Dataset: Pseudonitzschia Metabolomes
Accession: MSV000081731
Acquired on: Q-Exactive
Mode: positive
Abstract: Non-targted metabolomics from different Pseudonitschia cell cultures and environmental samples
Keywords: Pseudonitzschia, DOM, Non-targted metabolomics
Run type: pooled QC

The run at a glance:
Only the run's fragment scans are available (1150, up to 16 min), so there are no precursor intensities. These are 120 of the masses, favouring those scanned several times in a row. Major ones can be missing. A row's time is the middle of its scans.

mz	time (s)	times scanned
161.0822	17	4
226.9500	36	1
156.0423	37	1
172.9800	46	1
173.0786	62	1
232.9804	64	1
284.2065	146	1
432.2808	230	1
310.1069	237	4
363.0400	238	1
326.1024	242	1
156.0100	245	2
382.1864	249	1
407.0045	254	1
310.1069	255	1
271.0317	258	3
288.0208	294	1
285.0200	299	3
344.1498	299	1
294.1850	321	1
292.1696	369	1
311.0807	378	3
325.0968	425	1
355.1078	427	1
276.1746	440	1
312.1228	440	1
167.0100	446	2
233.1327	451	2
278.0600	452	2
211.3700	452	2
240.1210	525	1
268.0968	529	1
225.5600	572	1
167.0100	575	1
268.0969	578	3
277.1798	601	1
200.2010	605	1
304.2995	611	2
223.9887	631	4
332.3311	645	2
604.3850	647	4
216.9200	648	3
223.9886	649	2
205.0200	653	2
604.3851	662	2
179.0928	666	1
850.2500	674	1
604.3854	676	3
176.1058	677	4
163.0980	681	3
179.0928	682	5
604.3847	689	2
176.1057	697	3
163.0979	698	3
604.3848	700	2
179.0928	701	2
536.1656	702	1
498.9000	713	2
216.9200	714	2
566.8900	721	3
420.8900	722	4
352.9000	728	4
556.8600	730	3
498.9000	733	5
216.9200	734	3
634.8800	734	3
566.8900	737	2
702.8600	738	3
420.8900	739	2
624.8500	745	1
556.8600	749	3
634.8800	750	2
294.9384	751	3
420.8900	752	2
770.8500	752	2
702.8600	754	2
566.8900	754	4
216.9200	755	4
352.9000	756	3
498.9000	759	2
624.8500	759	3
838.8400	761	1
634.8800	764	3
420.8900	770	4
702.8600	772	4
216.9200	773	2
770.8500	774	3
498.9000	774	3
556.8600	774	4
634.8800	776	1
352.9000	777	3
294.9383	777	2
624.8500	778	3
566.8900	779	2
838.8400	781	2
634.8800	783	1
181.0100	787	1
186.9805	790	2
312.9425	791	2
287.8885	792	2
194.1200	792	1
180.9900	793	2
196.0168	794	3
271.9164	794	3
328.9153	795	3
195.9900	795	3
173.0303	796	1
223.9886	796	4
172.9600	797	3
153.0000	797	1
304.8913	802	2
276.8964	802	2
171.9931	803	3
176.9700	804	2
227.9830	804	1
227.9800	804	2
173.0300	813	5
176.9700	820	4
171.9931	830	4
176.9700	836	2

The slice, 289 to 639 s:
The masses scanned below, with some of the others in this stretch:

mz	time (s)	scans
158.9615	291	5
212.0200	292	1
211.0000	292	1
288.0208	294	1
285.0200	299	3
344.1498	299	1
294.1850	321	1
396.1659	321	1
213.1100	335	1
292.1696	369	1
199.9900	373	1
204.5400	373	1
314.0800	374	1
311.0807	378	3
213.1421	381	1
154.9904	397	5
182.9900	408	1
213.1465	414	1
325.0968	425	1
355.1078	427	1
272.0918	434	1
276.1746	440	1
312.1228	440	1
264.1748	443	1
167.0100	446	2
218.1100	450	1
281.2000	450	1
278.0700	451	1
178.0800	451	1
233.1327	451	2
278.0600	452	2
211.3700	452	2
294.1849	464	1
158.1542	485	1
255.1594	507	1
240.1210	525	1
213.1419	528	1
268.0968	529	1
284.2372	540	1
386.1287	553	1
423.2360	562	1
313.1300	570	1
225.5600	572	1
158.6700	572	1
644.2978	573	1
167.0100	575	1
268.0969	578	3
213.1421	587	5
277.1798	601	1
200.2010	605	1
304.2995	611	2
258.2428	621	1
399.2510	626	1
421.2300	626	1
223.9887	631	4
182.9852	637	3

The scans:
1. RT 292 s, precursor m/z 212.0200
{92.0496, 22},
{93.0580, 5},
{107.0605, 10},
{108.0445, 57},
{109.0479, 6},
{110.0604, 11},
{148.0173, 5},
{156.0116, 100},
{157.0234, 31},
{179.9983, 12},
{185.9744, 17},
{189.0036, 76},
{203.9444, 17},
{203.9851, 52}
Probably not a sample metabolite as such: iron adduct ion, FeC8H14NS+. Estimated probability 0.65.

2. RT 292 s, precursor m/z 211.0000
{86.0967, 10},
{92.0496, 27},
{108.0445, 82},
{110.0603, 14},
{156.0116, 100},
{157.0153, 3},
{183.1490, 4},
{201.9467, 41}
Unassigned.

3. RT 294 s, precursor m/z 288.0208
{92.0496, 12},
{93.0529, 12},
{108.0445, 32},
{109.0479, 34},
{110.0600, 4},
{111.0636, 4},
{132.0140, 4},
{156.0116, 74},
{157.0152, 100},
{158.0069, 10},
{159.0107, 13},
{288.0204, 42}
Likely Cc1onc(NS(=O)(=O)c2ccc(N)cc2)c1Cl (C10H10ClN3O3S, [M+H]+). Estimated probability 0.73.
Ranked candidates for C10H10ClN3O3S [M+H]+:
- Cc1onc(NS(=O)(=O)c2ccc(N)cc2)c1Cl (0.73)
- not listed (0.27)
Peak assignments:
- 92.0496 C6H6N+ (piece *c1ccc(N)cc1)
- 108.0445 C6H6NO+
- 156.0116 C6H6NO2S+ (piece *S(=O)(=O)c1ccc(N)cc1)
- 159.0107 C6H7O3S+
- 288.0204 C10H11ClN3O3S+ precursor

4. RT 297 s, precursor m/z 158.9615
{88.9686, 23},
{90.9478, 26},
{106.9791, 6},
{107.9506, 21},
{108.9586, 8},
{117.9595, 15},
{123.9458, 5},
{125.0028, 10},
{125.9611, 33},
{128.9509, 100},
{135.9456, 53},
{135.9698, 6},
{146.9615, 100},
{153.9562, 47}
Reads as salt cluster ion. Estimated probability 0.80.

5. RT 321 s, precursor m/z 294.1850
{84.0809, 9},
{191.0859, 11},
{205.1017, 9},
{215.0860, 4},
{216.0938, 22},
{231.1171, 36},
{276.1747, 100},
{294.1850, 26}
Likely E-10-Hydroxyamitriptyline, CN(C)CCC=C1c2ccccc2CC(O)c2ccccc21 (C20H23NO, [M+H]+). Estimated probability 0.74. Class: Dibenzocycloheptenes.
Ranked candidates for C20H23NO [M+H]+:
- E-10-Hydroxyamitriptyline, CN(C)CCC=C1c2ccccc2CC(O)c2ccccc21 (0.74)
- CN(C)CCCC1(O)C=c2ccccc2=Cc2ccccc21 (0.04)
- CN(C)CCCC1(O)c2ccccc2C=Cc2ccccc21 (0.04)
- not listed (0.18)
Peak assignments:
- 84.0809 C5H10N+
- 191.0859 C15H11+
- 205.1017 C16H13+ (loss of C4H11NO)
- 216.0938 C17H12+•
- 231.1171 C18H15+
- 276.1747 C20H22N+ (loss of H2O)
- 294.1850 C20H24NO+ precursor

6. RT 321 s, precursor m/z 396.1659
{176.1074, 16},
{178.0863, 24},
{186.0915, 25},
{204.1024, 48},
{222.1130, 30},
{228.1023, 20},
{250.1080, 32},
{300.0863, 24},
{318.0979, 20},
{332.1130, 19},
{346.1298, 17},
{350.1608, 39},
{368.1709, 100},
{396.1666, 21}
C19H26NO8+; most likely C19H25NO8 as [M+H]+. No structure assigned. Estimated probability 0.89.
Peak assignments:
- 176.1074 C11H14NO+
- 178.0863 C10H12NO2+
- 186.0915 C12H12NO+
- 204.1024 C12H14NO2+
- 222.1130 C12H16NO3+
- 228.1023 C14H14NO2+
- 250.1080 C13H16NO4+
- 300.0863 C16H14NO5+
- 318.0979 C16H16NO6+
- 332.1130 C17H18NO6+
- 346.1298 C18H20NO6+
- 350.1608 C18H24NO6+ (loss of CH2O2)
- 368.1709 C18H26NO7+ (loss of CO)
- 396.1666 C19H26NO8+ precursor

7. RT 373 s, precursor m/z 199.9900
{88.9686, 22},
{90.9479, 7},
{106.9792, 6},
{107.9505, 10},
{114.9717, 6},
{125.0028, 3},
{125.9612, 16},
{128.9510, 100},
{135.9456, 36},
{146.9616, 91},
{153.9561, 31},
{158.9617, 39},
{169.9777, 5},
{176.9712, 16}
Reads as inorganic or metal-containing ion. Estimated probability 0.80.

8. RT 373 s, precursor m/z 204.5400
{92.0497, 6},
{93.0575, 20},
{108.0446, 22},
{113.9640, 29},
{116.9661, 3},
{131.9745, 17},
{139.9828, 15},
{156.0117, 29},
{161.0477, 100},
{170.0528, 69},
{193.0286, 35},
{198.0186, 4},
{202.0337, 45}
Unassigned.

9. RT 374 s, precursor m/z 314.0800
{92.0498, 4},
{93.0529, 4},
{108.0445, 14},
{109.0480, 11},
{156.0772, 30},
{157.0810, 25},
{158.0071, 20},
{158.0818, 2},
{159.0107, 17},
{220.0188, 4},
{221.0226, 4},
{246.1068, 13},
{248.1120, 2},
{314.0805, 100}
Not annotated.

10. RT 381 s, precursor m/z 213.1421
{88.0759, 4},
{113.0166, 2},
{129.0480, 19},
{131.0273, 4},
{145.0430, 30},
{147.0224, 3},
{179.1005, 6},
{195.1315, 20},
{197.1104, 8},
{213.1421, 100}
Mass differences fit H2O to 195.1315.

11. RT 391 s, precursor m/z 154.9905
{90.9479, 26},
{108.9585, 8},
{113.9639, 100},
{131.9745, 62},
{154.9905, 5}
Reads as inorganic or metal-containing ion. Estimated probability 0.80.

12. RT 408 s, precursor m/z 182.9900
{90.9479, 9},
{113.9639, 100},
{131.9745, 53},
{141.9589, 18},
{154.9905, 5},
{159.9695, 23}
Reads as inorganic or metal-containing ion. Estimated probability 0.80.

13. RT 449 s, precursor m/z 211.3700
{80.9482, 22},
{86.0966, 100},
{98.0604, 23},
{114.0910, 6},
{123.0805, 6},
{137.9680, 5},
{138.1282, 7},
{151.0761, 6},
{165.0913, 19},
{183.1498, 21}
Unknown.

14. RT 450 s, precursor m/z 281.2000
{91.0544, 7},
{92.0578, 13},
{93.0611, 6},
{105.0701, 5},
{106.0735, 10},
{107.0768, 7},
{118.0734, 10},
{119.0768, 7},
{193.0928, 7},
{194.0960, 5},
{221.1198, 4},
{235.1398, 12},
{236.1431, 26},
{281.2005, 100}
Mass differences fit C2H7N to 236.1431.

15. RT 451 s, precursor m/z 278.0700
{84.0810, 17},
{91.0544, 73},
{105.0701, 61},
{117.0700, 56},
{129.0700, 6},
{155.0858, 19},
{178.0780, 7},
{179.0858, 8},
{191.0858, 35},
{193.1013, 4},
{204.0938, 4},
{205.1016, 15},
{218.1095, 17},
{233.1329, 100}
Unassigned.

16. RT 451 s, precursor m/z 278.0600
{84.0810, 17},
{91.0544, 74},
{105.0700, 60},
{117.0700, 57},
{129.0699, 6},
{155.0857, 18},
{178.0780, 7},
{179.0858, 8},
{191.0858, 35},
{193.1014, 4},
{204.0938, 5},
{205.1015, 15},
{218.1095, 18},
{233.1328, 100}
Unassigned.

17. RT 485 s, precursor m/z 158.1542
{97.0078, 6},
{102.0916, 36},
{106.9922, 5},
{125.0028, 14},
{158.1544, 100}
C9H20NO+; most likely C9H19NO as [M+H]+. No structure assigned. Estimated probability 0.83.
Peak assignments:
- 102.0916 C5H12NO+ (loss of C4H8)
- 158.1544 C9H20NO+ precursor

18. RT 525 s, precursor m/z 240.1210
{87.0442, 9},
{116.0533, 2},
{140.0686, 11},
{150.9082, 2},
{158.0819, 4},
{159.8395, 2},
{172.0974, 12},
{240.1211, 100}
Best ion formula, uncertain: C10H19NNaO4+. Estimated probability 0.66. Class: Carboxylic acids and derivatives.
Ranked candidates for C10H19NO4 [M+Na]+:
- 2-[(1-carboxy-2-methylpropyl)amino]-3-methylbutanoic acid, CC(C)C(NC(C(=O)O)C(C)C)C(=O)O (0.11)
- not listed (0.89)
Peak assignments:
- 87.0442 C4H7O2+
- 140.0686 C5H11NNaO2+
- 158.0819 C7H12NO3+ (loss of C3H7NaO)
- 172.0974 C8H14NO3+ (loss of C2H5NaO)
- 240.1211 C10H19NNaO4+ precursor

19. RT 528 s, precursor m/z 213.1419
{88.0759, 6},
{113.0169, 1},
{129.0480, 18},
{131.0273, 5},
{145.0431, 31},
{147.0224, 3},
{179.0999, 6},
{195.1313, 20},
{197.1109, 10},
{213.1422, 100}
Mass differences fit H2O to 195.1313.

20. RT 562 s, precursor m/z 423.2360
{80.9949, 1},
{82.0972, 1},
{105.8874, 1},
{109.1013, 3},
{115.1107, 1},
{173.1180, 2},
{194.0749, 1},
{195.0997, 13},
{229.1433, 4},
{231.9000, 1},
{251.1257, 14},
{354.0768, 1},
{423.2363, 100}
Best ion formula, uncertain: C21H36NaO7+.
Peak assignments:
- 109.1013 C8H13+
- 173.1180 C9H17O3+
- 195.0997 C9H16NaO3+
- 229.1433 C12H21O4+
- 251.1257 C12H20NaO4+
- 423.2363 C21H36NaO7+ precursor

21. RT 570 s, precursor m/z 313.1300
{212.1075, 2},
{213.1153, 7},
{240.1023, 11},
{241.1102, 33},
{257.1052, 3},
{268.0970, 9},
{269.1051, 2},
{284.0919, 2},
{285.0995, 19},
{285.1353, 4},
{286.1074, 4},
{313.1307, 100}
Mass differences fit CO to 285.1353, C2H4 to 285.0995. Tentative formulas, best first: C16H17N4O3+ 0.37.

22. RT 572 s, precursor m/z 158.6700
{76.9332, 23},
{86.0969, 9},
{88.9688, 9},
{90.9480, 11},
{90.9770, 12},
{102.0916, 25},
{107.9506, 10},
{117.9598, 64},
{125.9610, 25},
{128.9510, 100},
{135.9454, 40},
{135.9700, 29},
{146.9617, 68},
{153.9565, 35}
Reads as inorganic or metal-containing ion. Estimated probability 0.65.

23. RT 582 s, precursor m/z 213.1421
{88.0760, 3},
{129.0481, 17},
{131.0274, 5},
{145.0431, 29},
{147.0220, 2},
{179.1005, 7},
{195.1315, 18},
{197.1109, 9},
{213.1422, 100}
Mass differences fit H2O to 195.1315.

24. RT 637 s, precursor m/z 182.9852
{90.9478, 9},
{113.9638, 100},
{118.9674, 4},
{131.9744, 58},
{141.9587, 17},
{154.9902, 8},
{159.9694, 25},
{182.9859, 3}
Reads as inorganic or metal-containing ion. Estimated probability 0.80.

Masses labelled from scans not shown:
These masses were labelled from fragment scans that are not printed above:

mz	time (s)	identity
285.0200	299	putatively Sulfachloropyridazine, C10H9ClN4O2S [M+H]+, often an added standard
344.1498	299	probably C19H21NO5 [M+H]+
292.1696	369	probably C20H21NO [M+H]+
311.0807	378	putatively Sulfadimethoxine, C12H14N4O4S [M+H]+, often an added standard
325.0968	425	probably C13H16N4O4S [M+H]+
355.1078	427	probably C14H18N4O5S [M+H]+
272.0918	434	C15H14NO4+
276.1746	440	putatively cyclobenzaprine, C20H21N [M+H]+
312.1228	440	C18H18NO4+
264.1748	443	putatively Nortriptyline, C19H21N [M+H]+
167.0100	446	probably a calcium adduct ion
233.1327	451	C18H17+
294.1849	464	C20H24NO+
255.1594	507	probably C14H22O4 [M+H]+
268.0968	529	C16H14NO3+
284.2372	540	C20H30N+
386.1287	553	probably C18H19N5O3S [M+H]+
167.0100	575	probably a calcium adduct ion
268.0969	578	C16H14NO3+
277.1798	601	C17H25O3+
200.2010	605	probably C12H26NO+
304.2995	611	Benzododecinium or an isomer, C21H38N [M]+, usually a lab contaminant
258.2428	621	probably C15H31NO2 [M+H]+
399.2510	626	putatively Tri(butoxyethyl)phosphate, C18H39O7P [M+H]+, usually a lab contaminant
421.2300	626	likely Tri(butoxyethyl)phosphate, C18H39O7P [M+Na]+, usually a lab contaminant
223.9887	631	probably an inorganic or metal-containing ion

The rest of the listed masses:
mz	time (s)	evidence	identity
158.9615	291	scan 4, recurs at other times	probably a salt cluster ion (perhaps background, or a peak's tail)
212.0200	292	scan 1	probably an iron adduct ion
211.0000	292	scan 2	unknown
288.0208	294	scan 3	likely Cc1onc(NS(=O)(=O)c2ccc(N)cc2)c1Cl, C10H10ClN3O3S [M+H]+, often an added standard
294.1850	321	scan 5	likely E-10-Hydroxyamitriptyline, C20H23NO [M+H]+
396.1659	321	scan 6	probably C19H25NO8 [M+H]+
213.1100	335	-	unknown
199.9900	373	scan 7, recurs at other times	probably an inorganic or metal-containing ion (perhaps background, or a peak's tail)
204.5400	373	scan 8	unknown
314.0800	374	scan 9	unknown
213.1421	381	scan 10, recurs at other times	unknown (perhaps background, or a peak's tail)
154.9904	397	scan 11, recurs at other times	probably an inorganic or metal-containing ion (perhaps background, or a peak's tail)
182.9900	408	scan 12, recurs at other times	probably an inorganic or metal-containing ion (perhaps background, or a peak's tail)
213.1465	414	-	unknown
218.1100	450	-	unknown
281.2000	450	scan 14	unknown
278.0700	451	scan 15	unknown
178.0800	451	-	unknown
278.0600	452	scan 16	unknown
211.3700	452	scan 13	unknown
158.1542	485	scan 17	probably C9H19NO [M+H]+
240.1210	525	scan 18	tentatively C10H19NNaO4+
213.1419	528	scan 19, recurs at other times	unknown (perhaps background, or a peak's tail)
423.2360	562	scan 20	tentatively C21H36NaO7+
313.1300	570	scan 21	unknown
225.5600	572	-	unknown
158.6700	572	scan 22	probably an inorganic or metal-containing ion
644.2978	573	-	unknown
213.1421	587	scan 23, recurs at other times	unknown (perhaps background, or a peak's tail)
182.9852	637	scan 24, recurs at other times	probably an inorganic or metal-containing ion (perhaps background, or a peak's tail)